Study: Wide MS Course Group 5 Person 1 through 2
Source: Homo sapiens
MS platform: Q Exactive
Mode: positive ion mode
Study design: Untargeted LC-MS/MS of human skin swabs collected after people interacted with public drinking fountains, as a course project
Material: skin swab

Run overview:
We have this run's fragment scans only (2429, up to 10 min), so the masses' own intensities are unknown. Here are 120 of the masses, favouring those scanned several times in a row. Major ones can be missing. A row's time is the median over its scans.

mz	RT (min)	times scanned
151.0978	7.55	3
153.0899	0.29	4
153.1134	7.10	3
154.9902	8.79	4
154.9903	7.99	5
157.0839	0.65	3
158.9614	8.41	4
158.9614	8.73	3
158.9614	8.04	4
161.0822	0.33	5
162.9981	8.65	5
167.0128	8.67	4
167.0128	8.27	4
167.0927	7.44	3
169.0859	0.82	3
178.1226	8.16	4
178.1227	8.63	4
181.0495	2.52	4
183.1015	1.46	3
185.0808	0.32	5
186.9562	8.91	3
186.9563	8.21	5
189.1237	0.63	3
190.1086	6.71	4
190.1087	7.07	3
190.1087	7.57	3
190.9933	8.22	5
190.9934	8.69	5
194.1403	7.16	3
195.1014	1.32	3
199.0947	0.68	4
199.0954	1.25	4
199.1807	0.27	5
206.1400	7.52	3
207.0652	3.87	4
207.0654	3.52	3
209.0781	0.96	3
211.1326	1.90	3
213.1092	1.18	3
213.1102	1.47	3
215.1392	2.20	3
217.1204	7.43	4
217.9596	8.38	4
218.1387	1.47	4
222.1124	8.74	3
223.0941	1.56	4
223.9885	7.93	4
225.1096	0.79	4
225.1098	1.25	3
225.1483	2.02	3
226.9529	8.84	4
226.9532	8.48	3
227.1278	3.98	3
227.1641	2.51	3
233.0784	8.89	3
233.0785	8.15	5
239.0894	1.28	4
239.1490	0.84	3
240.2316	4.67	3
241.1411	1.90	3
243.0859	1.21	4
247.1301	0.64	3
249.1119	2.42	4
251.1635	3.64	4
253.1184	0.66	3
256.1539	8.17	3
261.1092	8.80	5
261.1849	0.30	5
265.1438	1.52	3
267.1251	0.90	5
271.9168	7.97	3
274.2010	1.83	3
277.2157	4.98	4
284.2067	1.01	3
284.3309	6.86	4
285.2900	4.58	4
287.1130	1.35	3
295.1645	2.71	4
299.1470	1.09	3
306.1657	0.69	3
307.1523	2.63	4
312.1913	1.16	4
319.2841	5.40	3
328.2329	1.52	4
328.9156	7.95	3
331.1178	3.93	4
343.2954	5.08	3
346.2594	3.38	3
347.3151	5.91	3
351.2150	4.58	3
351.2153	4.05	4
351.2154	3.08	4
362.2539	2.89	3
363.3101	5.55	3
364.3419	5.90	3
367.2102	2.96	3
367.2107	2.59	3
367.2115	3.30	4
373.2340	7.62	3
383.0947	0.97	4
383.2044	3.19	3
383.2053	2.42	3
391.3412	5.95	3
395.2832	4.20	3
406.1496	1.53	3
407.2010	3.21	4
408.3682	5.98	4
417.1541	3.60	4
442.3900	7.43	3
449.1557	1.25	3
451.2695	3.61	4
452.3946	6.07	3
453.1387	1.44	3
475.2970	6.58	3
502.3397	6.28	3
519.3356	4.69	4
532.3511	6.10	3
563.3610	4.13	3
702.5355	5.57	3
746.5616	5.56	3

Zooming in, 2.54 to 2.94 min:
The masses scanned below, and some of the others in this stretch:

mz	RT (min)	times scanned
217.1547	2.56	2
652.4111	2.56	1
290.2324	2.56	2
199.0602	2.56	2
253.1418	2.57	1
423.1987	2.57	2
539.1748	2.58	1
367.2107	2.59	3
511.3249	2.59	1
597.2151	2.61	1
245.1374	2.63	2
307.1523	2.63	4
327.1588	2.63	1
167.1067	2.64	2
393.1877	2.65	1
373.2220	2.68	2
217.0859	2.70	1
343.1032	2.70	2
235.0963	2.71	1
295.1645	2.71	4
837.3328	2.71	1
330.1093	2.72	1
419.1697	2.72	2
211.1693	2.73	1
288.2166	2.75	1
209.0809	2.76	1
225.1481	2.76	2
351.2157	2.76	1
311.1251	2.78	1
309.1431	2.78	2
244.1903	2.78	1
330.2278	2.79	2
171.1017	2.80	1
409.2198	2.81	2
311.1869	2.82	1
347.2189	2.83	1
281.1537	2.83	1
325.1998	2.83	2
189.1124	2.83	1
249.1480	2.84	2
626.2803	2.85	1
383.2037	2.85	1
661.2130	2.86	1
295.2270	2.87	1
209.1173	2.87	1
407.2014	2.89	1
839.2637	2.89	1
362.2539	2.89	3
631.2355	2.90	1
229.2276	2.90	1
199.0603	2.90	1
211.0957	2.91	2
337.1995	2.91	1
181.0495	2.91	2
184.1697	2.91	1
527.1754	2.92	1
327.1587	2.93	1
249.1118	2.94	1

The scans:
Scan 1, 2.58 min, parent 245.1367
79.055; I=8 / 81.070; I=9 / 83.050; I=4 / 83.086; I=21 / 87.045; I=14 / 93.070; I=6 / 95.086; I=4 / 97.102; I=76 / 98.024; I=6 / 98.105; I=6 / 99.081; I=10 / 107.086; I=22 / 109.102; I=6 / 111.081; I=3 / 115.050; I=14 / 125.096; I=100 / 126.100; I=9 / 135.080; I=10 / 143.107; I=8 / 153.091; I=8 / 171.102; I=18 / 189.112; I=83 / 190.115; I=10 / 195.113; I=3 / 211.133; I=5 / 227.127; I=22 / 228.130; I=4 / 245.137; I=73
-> Tentative composition C10H22NaO5+. Possibly formed in the source.
Annotated peaks:
  m/z 79.055 C6H7+
  m/z 81.070 C6H9+
  m/z 83.086 C6H11+
  m/z 87.045 C4H7O2+
  m/z 93.070 C7H9+
  m/z 97.102 C7H13+
  m/z 99.081 C6H11O+
  m/z 107.086 C8H11+
  m/z 109.102 C8H13+
  m/z 135.080 C9H11O+
  m/z 143.107 C8H15O2+
  m/z 153.091 C9H13O2+
  m/z 171.102 C9H15O3+
  m/z 189.112 C9H17O4+
  m/z 245.137 C10H22NaO5+ precursor

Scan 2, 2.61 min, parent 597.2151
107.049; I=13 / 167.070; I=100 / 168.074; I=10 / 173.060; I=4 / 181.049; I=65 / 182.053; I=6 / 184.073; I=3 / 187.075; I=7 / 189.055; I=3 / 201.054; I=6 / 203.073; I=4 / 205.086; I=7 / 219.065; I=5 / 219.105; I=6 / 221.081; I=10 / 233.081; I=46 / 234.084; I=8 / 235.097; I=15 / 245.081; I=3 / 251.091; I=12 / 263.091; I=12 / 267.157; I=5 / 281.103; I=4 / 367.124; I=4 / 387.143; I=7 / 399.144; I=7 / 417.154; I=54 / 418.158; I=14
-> [M+H]+ of C28H36O14; a weak lead is COc1cc(C(=O)C2COC(c3cc(OC)c(OC4OC(CO)C(O)C(O)C4O)c(OC)c3)C2CO)cc(OC)c1O or something close to it.
Annotated peaks:
  m/z 107.049 C7H7O+
  m/z 167.070 C9H11O3+
  m/z 181.049 C9H9O4+
  m/z 187.075 C12H11O2+
  m/z 201.054 C12H9O3+
  m/z 205.086 C12H13O3+
  m/z 219.065 C12H11O4+
  m/z 221.081 C12H13O4+
  m/z 233.081 C13H13O4+
  m/z 235.097 C13H15O4+
  m/z 251.091 C13H15O5+
  m/z 263.091 C14H15O5+
  m/z 367.124 C14H23O11+
  m/z 387.143 C21H23O7+
  m/z 399.144 C22H23O7+
  m/z 417.154 C22H25O8+

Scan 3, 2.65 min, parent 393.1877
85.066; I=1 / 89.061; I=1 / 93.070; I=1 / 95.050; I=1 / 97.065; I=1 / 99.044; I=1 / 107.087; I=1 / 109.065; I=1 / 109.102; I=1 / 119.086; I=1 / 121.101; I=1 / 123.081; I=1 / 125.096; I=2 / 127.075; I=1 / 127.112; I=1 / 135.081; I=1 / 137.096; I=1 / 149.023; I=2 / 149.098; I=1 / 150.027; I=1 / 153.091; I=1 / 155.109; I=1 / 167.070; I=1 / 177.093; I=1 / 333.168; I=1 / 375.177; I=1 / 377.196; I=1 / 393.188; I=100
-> Tentative composition C19H30NaO7+. A better scan would help confirm this.
Annotated peaks:
  m/z 93.070 C7H9+
  m/z 95.050 C6H7O+
  m/z 97.065 C6H9O+
  m/z 99.044 C5H7O2+
  m/z 109.065 C7H9O+
  m/z 109.102 C8H13+
  m/z 119.086 C9H11+
  m/z 121.101 C9H13+
  m/z 127.075 C7H11O2+
  m/z 127.112 C8H15O+
  m/z 135.081 C9H11O+
  m/z 137.096 C9H13O+
  m/z 149.023 C8H5O3+
  m/z 153.091 C9H13O2+
  m/z 167.070 C9H11O3+
  m/z 333.168 C17H26NaO5+ (C2H4O2 lost)
  m/z 375.177 C19H28NaO6+ (H2O lost)
  m/z 393.188 C19H30NaO7+ precursor

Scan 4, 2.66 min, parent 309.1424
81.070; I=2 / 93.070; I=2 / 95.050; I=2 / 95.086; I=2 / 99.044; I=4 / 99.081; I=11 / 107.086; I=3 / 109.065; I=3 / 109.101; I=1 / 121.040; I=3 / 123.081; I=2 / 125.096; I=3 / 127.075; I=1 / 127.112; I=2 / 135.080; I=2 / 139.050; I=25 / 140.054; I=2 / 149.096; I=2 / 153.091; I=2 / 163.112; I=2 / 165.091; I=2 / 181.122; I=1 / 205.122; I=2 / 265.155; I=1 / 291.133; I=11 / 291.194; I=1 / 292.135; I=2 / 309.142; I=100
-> Candidate ion formulas, none certain: C13H22N2NaO5+ 0.24. Losses from the precursor: H2O to 291.133. Small ions: 163.112 C11H15O+, 149.096 C10H13O+, 139.050 C6H7N2O2+, 135.080 C9H11O+, 127.112 C8H15O+, 127.075 C7H11O2+, 109.101 C8H13+, 109.065 C7H9O+, 107.086 C8H11+, 99.081 C6H11O+, 99.044 C5H7O2+, 95.086 C7H11+, 95.050 C6H7O+, 93.070 C7H9+, 81.070 C6H9+.

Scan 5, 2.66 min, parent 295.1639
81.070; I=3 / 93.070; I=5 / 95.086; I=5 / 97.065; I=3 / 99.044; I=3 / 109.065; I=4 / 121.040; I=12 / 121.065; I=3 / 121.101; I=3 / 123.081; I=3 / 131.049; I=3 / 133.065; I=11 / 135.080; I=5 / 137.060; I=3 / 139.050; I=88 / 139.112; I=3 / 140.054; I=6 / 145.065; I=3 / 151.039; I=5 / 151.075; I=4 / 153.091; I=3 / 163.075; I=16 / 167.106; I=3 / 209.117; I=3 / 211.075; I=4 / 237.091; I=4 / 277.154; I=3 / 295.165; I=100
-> Tentative composition C15H23N2O4+. A better scan would help confirm this.
Annotated peaks:
  m/z 93.070 C7H9+
  m/z 95.086 C7H11+
  m/z 109.065 C7H9O+
  m/z 121.040 C6H5N2O+
  m/z 133.065 C9H9O+
  m/z 135.080 C9H11O+
  m/z 139.050 C6H7N2O2+
  m/z 151.039 C8H7O3+
  m/z 151.075 C9H11O2+
  m/z 163.075 C10H11O2+
  m/z 295.165 C15H23N2O4+ precursor

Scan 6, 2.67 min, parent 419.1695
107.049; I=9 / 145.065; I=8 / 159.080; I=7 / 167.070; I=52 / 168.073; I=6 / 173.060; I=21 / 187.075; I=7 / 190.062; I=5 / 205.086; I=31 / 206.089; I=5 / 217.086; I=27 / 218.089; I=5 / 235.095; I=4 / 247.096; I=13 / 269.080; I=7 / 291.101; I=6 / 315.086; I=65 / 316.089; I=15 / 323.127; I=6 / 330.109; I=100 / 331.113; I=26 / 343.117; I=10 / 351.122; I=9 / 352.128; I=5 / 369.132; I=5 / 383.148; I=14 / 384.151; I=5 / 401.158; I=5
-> Likely syringaresinol, COc1cc(C2OCC3C(c4cc(OC)c(O)c(OC)c4)OCC23)cc(OC)c1O or a close isomer (C22H26O8, [M+H]+).
Annotated peaks:
  m/z 107.049 C7H7O+
  m/z 145.065 C10H9O+
  m/z 159.080 C11H11O+
  m/z 167.070 C9H11O3+
  m/z 173.060 C11H9O2+
  m/z 187.075 C12H11O2+
  m/z 205.086 C12H13O3+
  m/z 217.086 C13H13O3+
  m/z 247.096 C14H15O4+
  m/z 269.080 C16H13O4+
  m/z 291.101 C19H15O3+
  m/z 315.086 C17H15O6+
  m/z 330.109 C18H18O6+•
  m/z 343.117 C19H19O6+ (C3H8O2 lost)
  m/z 351.122 C21H19O5+
  m/z 383.148 C22H23O6+ (2 H2O lost)
  m/z 401.158 C22H25O7+ (H2O lost)
Ranked candidates for C22H26O8 [M+H]+:
  syringaresinol, COc1cc(C2OCC3C(c4cc(OC)c(O)c(OC)c4)OCC23)cc(OC)c1O 0.42
  something else 0.58

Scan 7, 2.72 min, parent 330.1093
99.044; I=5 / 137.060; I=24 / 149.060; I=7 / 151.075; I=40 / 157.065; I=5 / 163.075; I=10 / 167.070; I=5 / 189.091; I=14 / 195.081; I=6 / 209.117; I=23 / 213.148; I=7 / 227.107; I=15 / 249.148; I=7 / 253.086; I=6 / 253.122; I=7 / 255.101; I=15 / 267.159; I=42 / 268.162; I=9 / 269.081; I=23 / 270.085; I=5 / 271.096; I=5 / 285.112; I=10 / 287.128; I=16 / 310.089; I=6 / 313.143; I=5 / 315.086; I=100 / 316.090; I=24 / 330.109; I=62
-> Probably not a sample metabolite as such: calcium adduct ion, CaC12H22N2O6+.

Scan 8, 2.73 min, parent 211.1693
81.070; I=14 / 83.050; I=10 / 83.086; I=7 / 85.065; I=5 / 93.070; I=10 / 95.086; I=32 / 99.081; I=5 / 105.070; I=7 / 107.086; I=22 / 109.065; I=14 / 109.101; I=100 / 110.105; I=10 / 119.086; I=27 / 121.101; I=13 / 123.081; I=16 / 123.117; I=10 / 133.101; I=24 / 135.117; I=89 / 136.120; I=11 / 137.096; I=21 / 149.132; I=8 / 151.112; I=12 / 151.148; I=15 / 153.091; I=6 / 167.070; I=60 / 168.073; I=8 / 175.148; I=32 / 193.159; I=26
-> C13H23O2+; most likely C13H22O2 as [M+H]+. No structure assigned.
Annotated peaks:
  m/z 81.070 C6H9+
  m/z 83.050 C5H7O+
  m/z 83.086 C6H11+
  m/z 85.065 C5H9O+
  m/z 93.070 C7H9+
  m/z 95.086 C7H11+
  m/z 99.081 C6H11O+
  m/z 105.070 C8H9+
  m/z 107.086 C8H11+
  m/z 109.065 C7H9O+
  m/z 109.101 C8H13+
  m/z 121.101 C9H13+ (C4H10O2 lost)
  m/z 123.117 C9H15+ (C4H8O2 lost)
  m/z 133.101 C10H13+
  m/z 135.117 C10H15+ (C3H8O2 lost)
  m/z 137.096 C9H13O+ (C4H10O lost)
  m/z 149.132 C11H17+ (C2H6O2 lost)
  m/z 151.112 C10H15O+ (C3H8O lost)
  m/z 151.148 C11H19+ (C2H4O2 lost)
  m/z 153.091 C9H13O2+ (C4H10 lost)
  m/z 175.148 C13H19+ (2 H2O lost)
  m/z 193.159 C13H21O+ (H2O lost)

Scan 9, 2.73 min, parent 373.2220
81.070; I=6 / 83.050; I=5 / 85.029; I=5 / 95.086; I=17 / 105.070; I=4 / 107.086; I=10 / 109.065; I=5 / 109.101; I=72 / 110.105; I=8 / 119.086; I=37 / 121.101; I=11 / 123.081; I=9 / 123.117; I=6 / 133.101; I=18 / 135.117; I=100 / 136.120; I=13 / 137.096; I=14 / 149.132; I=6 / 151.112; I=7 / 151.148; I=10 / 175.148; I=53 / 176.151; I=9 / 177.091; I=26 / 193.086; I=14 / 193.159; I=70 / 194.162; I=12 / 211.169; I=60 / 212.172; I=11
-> C19H33O7+; most likely C19H32O7 as [M+H]+. No structure assigned.
Annotated peaks:
  m/z 81.070 C6H9+
  m/z 83.050 C5H7O+
  m/z 85.029 C4H5O2+
  m/z 95.086 C7H11+
  m/z 107.086 C8H11+
  m/z 109.065 C7H9O+
  m/z 109.101 C8H13+
  m/z 119.086 C9H11+
  m/z 121.101 C9H13+
  m/z 123.117 C9H15+
  m/z 133.101 C10H13+
  m/z 135.117 C10H15+
  m/z 137.096 C9H13O+
  m/z 149.132 C11H17+
  m/z 151.112 C10H15O+
  m/z 151.148 C11H19+
  m/z 175.148 C13H19+
  m/z 177.091 C11H13O2+
  m/z 193.086 C11H13O3+
  m/z 193.159 C13H21O+
  m/z 211.169 C13H23O2+
Ranked candidates for C19H32O7 [M+H]+:
  CC1=CC(=O)CC(C)(C)C1CCC(C)OC1OC(CO)C(O)C(O)C1O 0.12
  something else 0.88

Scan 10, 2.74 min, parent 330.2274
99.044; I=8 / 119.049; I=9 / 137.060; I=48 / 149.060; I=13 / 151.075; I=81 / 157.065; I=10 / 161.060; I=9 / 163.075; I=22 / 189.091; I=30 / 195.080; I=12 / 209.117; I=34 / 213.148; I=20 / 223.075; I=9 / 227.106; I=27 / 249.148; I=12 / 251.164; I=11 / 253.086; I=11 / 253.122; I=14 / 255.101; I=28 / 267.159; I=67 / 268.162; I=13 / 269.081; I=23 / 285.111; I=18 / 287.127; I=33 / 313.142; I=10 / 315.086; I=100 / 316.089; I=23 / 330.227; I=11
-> C17H32NO5+; most likely C17H28O5 as [M+NH4]+. No structure assigned. Much of the strong signal is not assigned to this ion.

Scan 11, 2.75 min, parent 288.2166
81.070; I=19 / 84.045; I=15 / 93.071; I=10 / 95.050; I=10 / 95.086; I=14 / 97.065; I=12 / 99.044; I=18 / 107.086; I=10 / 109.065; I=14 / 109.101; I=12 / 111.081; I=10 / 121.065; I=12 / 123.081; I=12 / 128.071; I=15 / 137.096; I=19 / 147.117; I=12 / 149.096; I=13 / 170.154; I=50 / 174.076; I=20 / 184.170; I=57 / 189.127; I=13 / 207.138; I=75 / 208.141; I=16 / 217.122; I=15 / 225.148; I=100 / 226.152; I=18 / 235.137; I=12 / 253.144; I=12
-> Tentative composition C15H30NO4+.
Annotated peaks:
  m/z 81.070 C6H9+
  m/z 95.050 C6H7O+
  m/z 95.086 C7H11+
  m/z 97.065 C6H9O+
  m/z 99.044 C5H7O2+
  m/z 107.086 C8H11+
  m/z 109.065 C7H9O+
  m/z 109.101 C8H13+
  m/z 111.081 C7H11O+
  m/z 121.065 C8H9O+
  m/z 137.096 C9H13O+
  m/z 147.117 C11H15+
  m/z 149.096 C10H13O+
  m/z 170.154 C10H20NO+
  m/z 174.076 C7H12NO4+
  m/z 184.170 C11H22NO+
  m/z 189.127 C13H17O+
  m/z 207.138 C13H19O2+
  m/z 225.148 C13H21O3+

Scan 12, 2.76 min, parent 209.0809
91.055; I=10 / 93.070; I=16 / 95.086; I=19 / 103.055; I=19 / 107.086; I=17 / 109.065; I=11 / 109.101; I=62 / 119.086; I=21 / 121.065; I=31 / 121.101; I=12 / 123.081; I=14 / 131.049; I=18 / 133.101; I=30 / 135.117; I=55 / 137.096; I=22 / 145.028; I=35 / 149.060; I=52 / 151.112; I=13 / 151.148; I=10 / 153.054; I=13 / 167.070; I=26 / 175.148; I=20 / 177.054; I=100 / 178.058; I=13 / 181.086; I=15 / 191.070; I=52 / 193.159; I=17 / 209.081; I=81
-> Tentatively Sinapaldehyde, COc1cc(C=CC=O)cc(OC)c1O (C11H12O4, [M+H]+).
Annotated peaks:
  m/z 91.055 C7H7+
  m/z 93.070 C7H9+
  m/z 95.086 C7H11+
  m/z 103.055 C8H7+
  m/z 107.086 C8H11+
  m/z 109.065 C7H9O+
  m/z 109.101 C8H13+ (C3O4 lost)
  m/z 119.086 C9H11+ (C2H2O4 lost)
  m/z 121.065 C8H9O+ (C3H4O3 lost)
  m/z 121.101 C9H13+ (C2O4 lost)
  m/z 131.049 C9H7O+ (C2H6O3 lost)
  m/z 137.096 C9H13O+ (C2O3 lost)
  m/z 145.028 C9H5O2+
  m/z 149.060 C9H9O2+ (C2H4O2 lost)
  m/z 153.054 C8H9O3+ (C3H4O lost)
  m/z 167.070 C9H11O3+ (C2H2O lost)
  m/z 177.054 C10H9O3+ (CH4O lost)
  m/z 181.086 C10H13O3+ (CO lost)
  m/z 191.070 C11H11O3+ (H2O lost)
  m/z 209.081 C11H13O4+ precursor
Ranked candidates for C11H12O4 [M+H]+:
  Sinapaldehyde, COc1cc(C=CC=O)cc(OC)c1O 0.53
  something else 0.47

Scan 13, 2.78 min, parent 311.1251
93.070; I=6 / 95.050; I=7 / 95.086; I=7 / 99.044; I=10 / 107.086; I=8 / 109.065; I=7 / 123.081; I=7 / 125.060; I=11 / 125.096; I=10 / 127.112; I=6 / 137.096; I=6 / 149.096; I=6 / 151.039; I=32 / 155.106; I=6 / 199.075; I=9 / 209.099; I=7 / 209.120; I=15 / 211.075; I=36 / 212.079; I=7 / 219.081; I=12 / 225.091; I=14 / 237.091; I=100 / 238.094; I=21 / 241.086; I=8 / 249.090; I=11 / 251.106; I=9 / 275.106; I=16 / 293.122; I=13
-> Candidate ion formulas, none certain: C17H20NaO4+ 0.09. Small ions: 155.106 C9H15O2+, 149.096 C10H13O+, 137.096 C9H13O+, 127.112 C8H15O+, 125.060 C7H9O2+, 109.065 C7H9O+, 107.086 C8H11+, 99.044 C5H7O2+, 95.086 C7H11+, 95.050 C6H7O+, 93.070 C7H9+.

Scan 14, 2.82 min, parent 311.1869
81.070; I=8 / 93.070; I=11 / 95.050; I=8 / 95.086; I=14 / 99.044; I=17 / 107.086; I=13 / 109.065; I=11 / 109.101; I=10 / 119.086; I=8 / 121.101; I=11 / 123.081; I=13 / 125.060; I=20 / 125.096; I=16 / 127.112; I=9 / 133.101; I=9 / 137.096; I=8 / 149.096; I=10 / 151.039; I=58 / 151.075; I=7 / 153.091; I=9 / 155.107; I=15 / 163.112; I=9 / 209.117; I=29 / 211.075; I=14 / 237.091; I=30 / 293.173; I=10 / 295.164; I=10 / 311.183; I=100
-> Small ions: 163.112 C11H15O+, 155.107 C9H15O2+, 149.096 C10H13O+, 137.096 C9H13O+, 133.101 C10H13+, 127.112 C8H15O+, 125.060 C7H9O2+, 121.101 C9H13+, 119.086 C9H11+, 109.101 C8H13+, 109.065 C7H9O+, 107.086 C8H11+, 99.044 C5H7O2+, 95.086 C7H11+, 95.050 C6H7O+, 93.070 C7H9+, 81.070 C6H9+.

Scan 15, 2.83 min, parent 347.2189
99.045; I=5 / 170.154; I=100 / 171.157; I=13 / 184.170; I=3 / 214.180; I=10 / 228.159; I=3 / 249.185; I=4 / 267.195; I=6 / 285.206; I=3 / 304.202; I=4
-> Small ions: 170.154 C10H20NO+.

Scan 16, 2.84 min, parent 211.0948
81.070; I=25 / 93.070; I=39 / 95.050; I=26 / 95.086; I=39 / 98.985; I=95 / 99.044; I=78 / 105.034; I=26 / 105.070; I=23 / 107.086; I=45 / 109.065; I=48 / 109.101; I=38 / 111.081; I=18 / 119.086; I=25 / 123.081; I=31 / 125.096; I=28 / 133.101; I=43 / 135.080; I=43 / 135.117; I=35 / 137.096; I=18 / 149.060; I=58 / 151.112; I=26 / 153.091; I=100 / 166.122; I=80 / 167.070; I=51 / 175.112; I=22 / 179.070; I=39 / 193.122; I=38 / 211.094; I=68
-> C9H16NaO4+; most likely C9H16O4 as [M+Na]+. No structure assigned. This ion alone may not settle the call.
Annotated peaks:
  m/z 81.070 C6H9+
  m/z 93.070 C7H9+
  m/z 95.050 C6H7O+
  m/z 95.086 C7H11+
  m/z 99.044 C5H7O2+
  m/z 105.034 C7H5O+
  m/z 105.070 C8H9+
  m/z 107.086 C8H11+
  m/z 109.065 C7H9O+
  m/z 109.101 C8H13+
  m/z 111.081 C7H11O+
  m/z 119.086 C9H11+
  m/z 135.080 C9H11O+
  m/z 137.096 C9H13O+
  m/z 153.091 C9H13O2+
  m/z 211.094 C9H16NaO4+ precursor

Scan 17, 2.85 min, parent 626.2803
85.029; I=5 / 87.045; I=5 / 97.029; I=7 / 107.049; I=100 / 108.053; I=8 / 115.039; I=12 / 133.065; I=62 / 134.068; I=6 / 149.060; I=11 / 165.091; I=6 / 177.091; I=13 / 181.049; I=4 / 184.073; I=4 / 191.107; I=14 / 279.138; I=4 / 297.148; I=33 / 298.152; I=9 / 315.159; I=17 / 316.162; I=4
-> C30H44NO13+; most likely C30H40O13 as [M+NH4]+. No structure assigned. Likely class: Diarylheptanoids.
Annotated peaks:
  m/z 85.029 C4H5O2+
  m/z 87.045 C4H7O2+
  m/z 97.029 C5H5O2+
  m/z 107.049 C7H7O+
  m/z 115.039 C5H7O3+
  m/z 133.065 C9H9O+
  m/z 149.060 C9H9O2+
  m/z 165.091 C10H13O2+
  m/z 177.091 C11H13O2+
  m/z 181.049 C9H9O4+
  m/z 191.107 C12H15O2+
  m/z 297.148 C19H21O3+
  m/z 315.159 C19H23O4+
Ranked candidates for C30H40O13 [M+NH4]+:
  O=C(CCc1ccc(O)cc1)CC(CCc1ccc(O)cc1)OC1OC(CO)C(O)C(O)C1OC1OCC(O)(CO)C1O 0.05
  O=C(CCc1ccc(O)cc1)CC(CCc1ccc(O)cc1)OC1OC(COC2OC(CO)C(O)C2O)C(O)C(O)C1O 0.04
  O=C(CCc1ccc(O)cc1)CC(CCc1ccc(O)cc1)OC1OC(COC2OCC(O)(CO)C2O)C(O)C(O)C1O 0.04
  O=C(CCc1ccc(O)cc1)CC(CCc1ccc(O)cc1)OC1OCC(O)C(OC2OC(CO)C(O)C(O)C2O)C1O 0.03
  something else 0.84

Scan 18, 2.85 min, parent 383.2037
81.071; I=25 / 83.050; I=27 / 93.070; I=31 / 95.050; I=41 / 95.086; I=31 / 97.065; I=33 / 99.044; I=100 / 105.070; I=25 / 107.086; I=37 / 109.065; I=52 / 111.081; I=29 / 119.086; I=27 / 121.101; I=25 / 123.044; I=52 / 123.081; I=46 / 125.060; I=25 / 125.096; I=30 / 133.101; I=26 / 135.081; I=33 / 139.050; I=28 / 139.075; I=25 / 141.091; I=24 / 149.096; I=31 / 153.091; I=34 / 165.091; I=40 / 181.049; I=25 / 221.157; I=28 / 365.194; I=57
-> Candidate ion formulas, none certain: C18H32NaO7+ 0.53; C16H27N6O5+ 0.31; C24H31O2S+ 0.14. If right, neutral C18H32O7, [M+Na]+. Under C18H32NaO7+: peaks explained: 365.194 C18H30NaO6+, 181.049 C9H9O4+, 165.091 C10H13O2+, 153.091 C9H13O2+, 149.096 C10H13O+, 141.091 C8H13O2+, 139.075 C8H11O2+, 135.081 C9H11O+, 133.101 C10H13+, 125.060 C7H9O2+, 123.044 C7H7O2+, 121.101 C9H13+, 119.086 C9H11+, 111.081 C7H11O+, 109.065 C7H9O+, 107.086 C8H11+, 105.070 C8H9+, 99.044 C5H7O2+, 97.065 C6H9O+, 95.086 C7H11+, 95.050 C6H7O+, 93.070 C7H9+, 83.050 C5H7O+, 81.071 C6H9+. Losses from the precursor: H2O to 365.194.

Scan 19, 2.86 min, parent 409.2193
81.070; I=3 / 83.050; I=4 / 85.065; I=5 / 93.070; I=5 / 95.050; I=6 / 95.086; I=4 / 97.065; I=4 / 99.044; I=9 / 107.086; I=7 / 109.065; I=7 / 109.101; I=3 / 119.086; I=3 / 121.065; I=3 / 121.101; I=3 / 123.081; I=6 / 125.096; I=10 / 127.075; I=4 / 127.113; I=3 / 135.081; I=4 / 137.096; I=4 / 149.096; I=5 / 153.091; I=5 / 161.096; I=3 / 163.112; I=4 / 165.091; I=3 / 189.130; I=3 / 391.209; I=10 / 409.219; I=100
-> C20H34NaO7+; most likely C20H34O7 as [M+Na]+. No structure assigned.
Annotated peaks:
  m/z 81.070 C6H9+
  m/z 83.050 C5H7O+
  m/z 85.065 C5H9O+
  m/z 93.070 C7H9+
  m/z 95.050 C6H7O+
  m/z 95.086 C7H11+
  m/z 97.065 C6H9O+
  m/z 99.044 C5H7O2+
  m/z 107.086 C8H11+
  m/z 109.065 C7H9O+
  m/z 109.101 C8H13+
  m/z 119.086 C9H11+
  m/z 121.065 C8H9O+
  m/z 121.101 C9H13+
  m/z 127.075 C7H11O2+
  m/z 135.081 C9H11O+
  m/z 137.096 C9H13O+
  m/z 149.096 C10H13O+
  m/z 153.091 C9H13O2+
  m/z 161.096 C11H13O+
  m/z 163.112 C11H15O+
  m/z 165.091 C10H13O2+
  m/z 391.209 C20H32NaO6+ (H2O lost)
  m/z 409.219 C20H34NaO7+ precursor

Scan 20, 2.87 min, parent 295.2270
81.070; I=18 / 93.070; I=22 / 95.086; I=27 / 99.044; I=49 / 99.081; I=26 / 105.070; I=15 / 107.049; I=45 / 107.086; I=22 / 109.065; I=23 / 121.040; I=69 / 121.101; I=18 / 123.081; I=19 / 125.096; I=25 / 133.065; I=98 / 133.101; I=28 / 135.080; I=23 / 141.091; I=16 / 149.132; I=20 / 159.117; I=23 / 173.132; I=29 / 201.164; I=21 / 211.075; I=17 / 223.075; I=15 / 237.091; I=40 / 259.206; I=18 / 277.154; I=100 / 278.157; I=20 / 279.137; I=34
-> C18H31O3+; most likely C18H30O3 as [M+H]+. No structure assigned.
Annotated peaks:
  m/z 81.070 C6H9+
  m/z 93.070 C7H9+
  m/z 95.086 C7H11+
  m/z 99.044 C5H7O2+
  m/z 99.081 C6H11O+
  m/z 105.070 C8H9+
  m/z 107.049 C7H7O+
  m/z 107.086 C8H11+
  m/z 109.065 C7H9O+
  m/z 121.101 C9H13+
  m/z 133.065 C9H9O+
  m/z 133.101 C10H13+
  m/z 135.080 C9H11O+
  m/z 141.091 C8H13O2+
  m/z 149.132 C11H17+
  m/z 159.117 C12H15+
  m/z 201.164 C15H21+
  m/z 259.206 C18H27O+ (2 H2O lost)

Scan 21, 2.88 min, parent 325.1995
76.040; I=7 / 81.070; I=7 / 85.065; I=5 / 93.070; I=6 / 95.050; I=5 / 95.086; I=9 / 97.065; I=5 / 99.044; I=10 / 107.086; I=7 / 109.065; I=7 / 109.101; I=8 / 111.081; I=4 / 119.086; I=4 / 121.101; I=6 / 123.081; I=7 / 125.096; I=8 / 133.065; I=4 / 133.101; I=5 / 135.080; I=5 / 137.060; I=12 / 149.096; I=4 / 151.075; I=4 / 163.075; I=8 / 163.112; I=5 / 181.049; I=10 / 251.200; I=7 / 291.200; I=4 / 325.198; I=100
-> Losses from the precursor: C2H2O3 to 251.200. Small ions: 163.112 C11H15O+, 149.096 C10H13O+, 135.080 C9H11O+, 133.101 C10H13+, 121.101 C9H13+, 119.086 C9H11+, 111.081 C7H11O+, 109.101 C8H13+, 109.065 C7H9O+, 107.086 C8H11+, 99.044 C5H7O2+, 97.065 C6H9O+, 95.086 C7H11+, 95.050 C6H7O+, 93.070 C7H9+, 85.065 C5H9O+, 81.070 C6H9+, 76.040 C2H6NO2+.

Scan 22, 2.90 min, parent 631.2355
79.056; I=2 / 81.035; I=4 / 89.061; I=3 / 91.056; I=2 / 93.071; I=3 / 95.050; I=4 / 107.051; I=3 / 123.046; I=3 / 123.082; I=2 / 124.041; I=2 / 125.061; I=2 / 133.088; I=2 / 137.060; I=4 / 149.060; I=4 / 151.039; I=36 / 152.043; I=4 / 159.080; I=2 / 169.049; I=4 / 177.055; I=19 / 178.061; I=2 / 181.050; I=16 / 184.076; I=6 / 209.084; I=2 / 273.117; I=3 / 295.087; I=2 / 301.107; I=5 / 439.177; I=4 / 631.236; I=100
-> Appears at about the same time as scan 17, and together they fit one molecule, C30H40O13, as [M+NH4]+ there and [M+Na]+ here. [M+Na]+ of C30H40O13; a weak lead is O=C(CCc1ccc(O)cc1)CC(CCc1ccc(O)cc1)OC1OCC(O)C(OC2OC(CO)C(O)C(O)C2O)C1O or something close to it. This ion alone may not settle the call.
Annotated peaks:
  m/z 95.050 C6H7O+
  m/z 137.060 C8H9O2+
  m/z 149.060 C9H9O2+
  m/z 151.039 C8H7O3+
  m/z 159.080 C11H11O+
  m/z 169.049 C8H9O4+
  m/z 177.055 C10H9O3+
  m/z 181.050 C9H9O4+
  m/z 301.107 C17H17O5+
  m/z 439.177 C25H27O7+
  m/z 631.236 C30H40NaO13+ precursor

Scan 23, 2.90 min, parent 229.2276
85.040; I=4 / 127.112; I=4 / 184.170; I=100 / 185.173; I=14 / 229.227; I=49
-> Likely N-[3-(dimethylamino)propyl]octanamide, CCCCCCCC(=O)NCCCN(C)C (C13H28N2O, [M+H]+). Likely class: Fatty Acyls.
Annotated peaks:
  m/z 127.112 C8H15O+
  m/z 184.170 C11H22NO+ (C2H7N lost)
  m/z 229.227 C13H29N2O+ precursor
Ranked candidates for C13H28N2O [M+H]+:
  N-[3-(dimethylamino)propyl]octanamide, CCCCCCCC(=O)NCCCN(C)C 0.78
  something else 0.22

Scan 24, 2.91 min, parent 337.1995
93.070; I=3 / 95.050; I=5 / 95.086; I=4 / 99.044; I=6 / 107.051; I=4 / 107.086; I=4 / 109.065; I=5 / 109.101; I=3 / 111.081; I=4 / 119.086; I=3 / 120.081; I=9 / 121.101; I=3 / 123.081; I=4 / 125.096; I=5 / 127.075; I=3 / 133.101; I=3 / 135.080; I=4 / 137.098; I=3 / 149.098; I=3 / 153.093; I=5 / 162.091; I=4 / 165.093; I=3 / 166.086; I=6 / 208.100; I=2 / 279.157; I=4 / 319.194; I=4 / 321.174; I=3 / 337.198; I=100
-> Small ions: 135.080 C9H11O+, 133.101 C10H13+, 127.075 C7H11O2+, 121.101 C9H13+, 120.081 C8H10N+, 119.086 C9H11+, 111.081 C7H11O+, 109.101 C8H13+, 109.065 C7H9O+, 107.086 C8H11+, 99.044 C5H7O2+, 95.086 C7H11+, 95.050 C6H7O+, 93.070 C7H9+. Commonly read as 120.081 (phenylalanine immonium), though other structures fit.

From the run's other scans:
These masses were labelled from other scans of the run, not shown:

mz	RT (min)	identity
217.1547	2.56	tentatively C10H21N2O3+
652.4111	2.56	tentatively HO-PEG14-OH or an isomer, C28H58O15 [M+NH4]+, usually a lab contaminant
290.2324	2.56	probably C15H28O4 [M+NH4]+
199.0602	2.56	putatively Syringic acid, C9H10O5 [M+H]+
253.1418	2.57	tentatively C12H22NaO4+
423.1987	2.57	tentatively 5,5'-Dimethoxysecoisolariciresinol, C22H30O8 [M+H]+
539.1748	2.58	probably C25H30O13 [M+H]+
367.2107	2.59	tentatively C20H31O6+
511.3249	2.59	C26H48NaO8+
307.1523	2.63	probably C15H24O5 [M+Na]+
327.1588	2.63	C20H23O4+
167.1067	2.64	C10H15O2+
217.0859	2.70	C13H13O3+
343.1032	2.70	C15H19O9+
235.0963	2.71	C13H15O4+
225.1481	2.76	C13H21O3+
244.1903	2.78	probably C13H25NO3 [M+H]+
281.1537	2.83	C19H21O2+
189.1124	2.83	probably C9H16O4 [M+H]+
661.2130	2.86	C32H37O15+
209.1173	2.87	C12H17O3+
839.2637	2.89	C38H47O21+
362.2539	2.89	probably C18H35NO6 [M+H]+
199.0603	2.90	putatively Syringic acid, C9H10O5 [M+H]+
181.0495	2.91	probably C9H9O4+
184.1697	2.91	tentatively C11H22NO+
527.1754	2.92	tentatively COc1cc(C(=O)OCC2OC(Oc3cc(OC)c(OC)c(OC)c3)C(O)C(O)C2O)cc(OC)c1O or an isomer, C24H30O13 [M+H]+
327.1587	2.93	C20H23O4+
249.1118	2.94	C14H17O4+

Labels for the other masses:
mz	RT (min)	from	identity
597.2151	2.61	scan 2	tentatively COc1cc(C(=O)C2COC(c3cc(OC)c(OC4OC(CO)C(O)C(O)C4O)c(OC)c3)C2CO)cc(OC)c1O or an isomer, C28H36O14 [M+H]+
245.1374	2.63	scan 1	tentatively C10H22NaO5+
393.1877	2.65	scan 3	tentatively C19H30NaO7+
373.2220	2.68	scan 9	probably C19H32O7 [M+H]+
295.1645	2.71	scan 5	tentatively C15H23N2O4+
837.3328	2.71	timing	probably [2M+H]+ of the molecule that gives 419.1697 (likely syringaresinol or an isomer)
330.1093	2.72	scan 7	probably a calcium adduct ion
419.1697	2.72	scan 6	likely syringaresinol or an isomer, C22H26O8 [M+H]+
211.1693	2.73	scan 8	probably C13H22O2 [M+H]+
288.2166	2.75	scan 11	tentatively C15H30NO4+
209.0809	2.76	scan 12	tentatively Sinapaldehyde, C11H12O4 [M+H]+
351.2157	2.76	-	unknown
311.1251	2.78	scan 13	unknown
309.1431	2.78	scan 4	unknown
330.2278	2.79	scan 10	probably C17H28O5 [M+NH4]+ (the spectrum may be mixed)
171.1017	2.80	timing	probably [M+H-H2O]+ of the molecule that gives 189.1124 (C9H16O4)
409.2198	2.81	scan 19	probably C20H34O7 [M+Na]+
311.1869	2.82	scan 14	unknown
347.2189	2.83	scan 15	unknown
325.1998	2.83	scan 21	unknown
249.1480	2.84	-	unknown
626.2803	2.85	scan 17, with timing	probably [M+NH4]+ of the molecule that gives 631.2355 (C30H40O13)
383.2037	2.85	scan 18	unknown
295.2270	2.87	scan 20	probably C18H30O3 [M+H]+
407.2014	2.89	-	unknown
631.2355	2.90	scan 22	tentatively O=C(CCc1ccc(O)cc1)CC(CCc1ccc(O)cc1)OC1OCC(O)C(OC2OC(CO)C(O)C(O)C2O)C1O or an isomer, C30H40O13 [M+Na]+
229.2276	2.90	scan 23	likely N-[3-(dimethylamino)propyl]octanamide, C13H28N2O [M+H]+, usually a lab contaminant
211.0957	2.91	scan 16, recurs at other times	probably C9H16O4 [M+Na]+ (perhaps background, or a peak's tail)
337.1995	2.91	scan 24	unknown

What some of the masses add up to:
- At 2.72 min, 2 masses probably come from one molecule, likely syringaresinol or an isomer (C22H26O8): 419.1697 [M+H]+ and 837.3328 [2M+H]+.
- At 2.83 min, 2 masses probably come from one molecule, C9H16O4: 189.1124 [M+H]+ and 171.1017 [M+H-H2O]+.
- At 2.90 min, 2 masses probably come from one molecule, tentatively O=C(CCc1ccc(O)cc1)CC(CCc1ccc(O)cc1)OC1OCC(O)C(OC2OC(CO)C(O)C(O)C2O)C1O or an isomer (C30H40O13): 631.2355 [M+Na]+ and 626.2803 [M+NH4]+.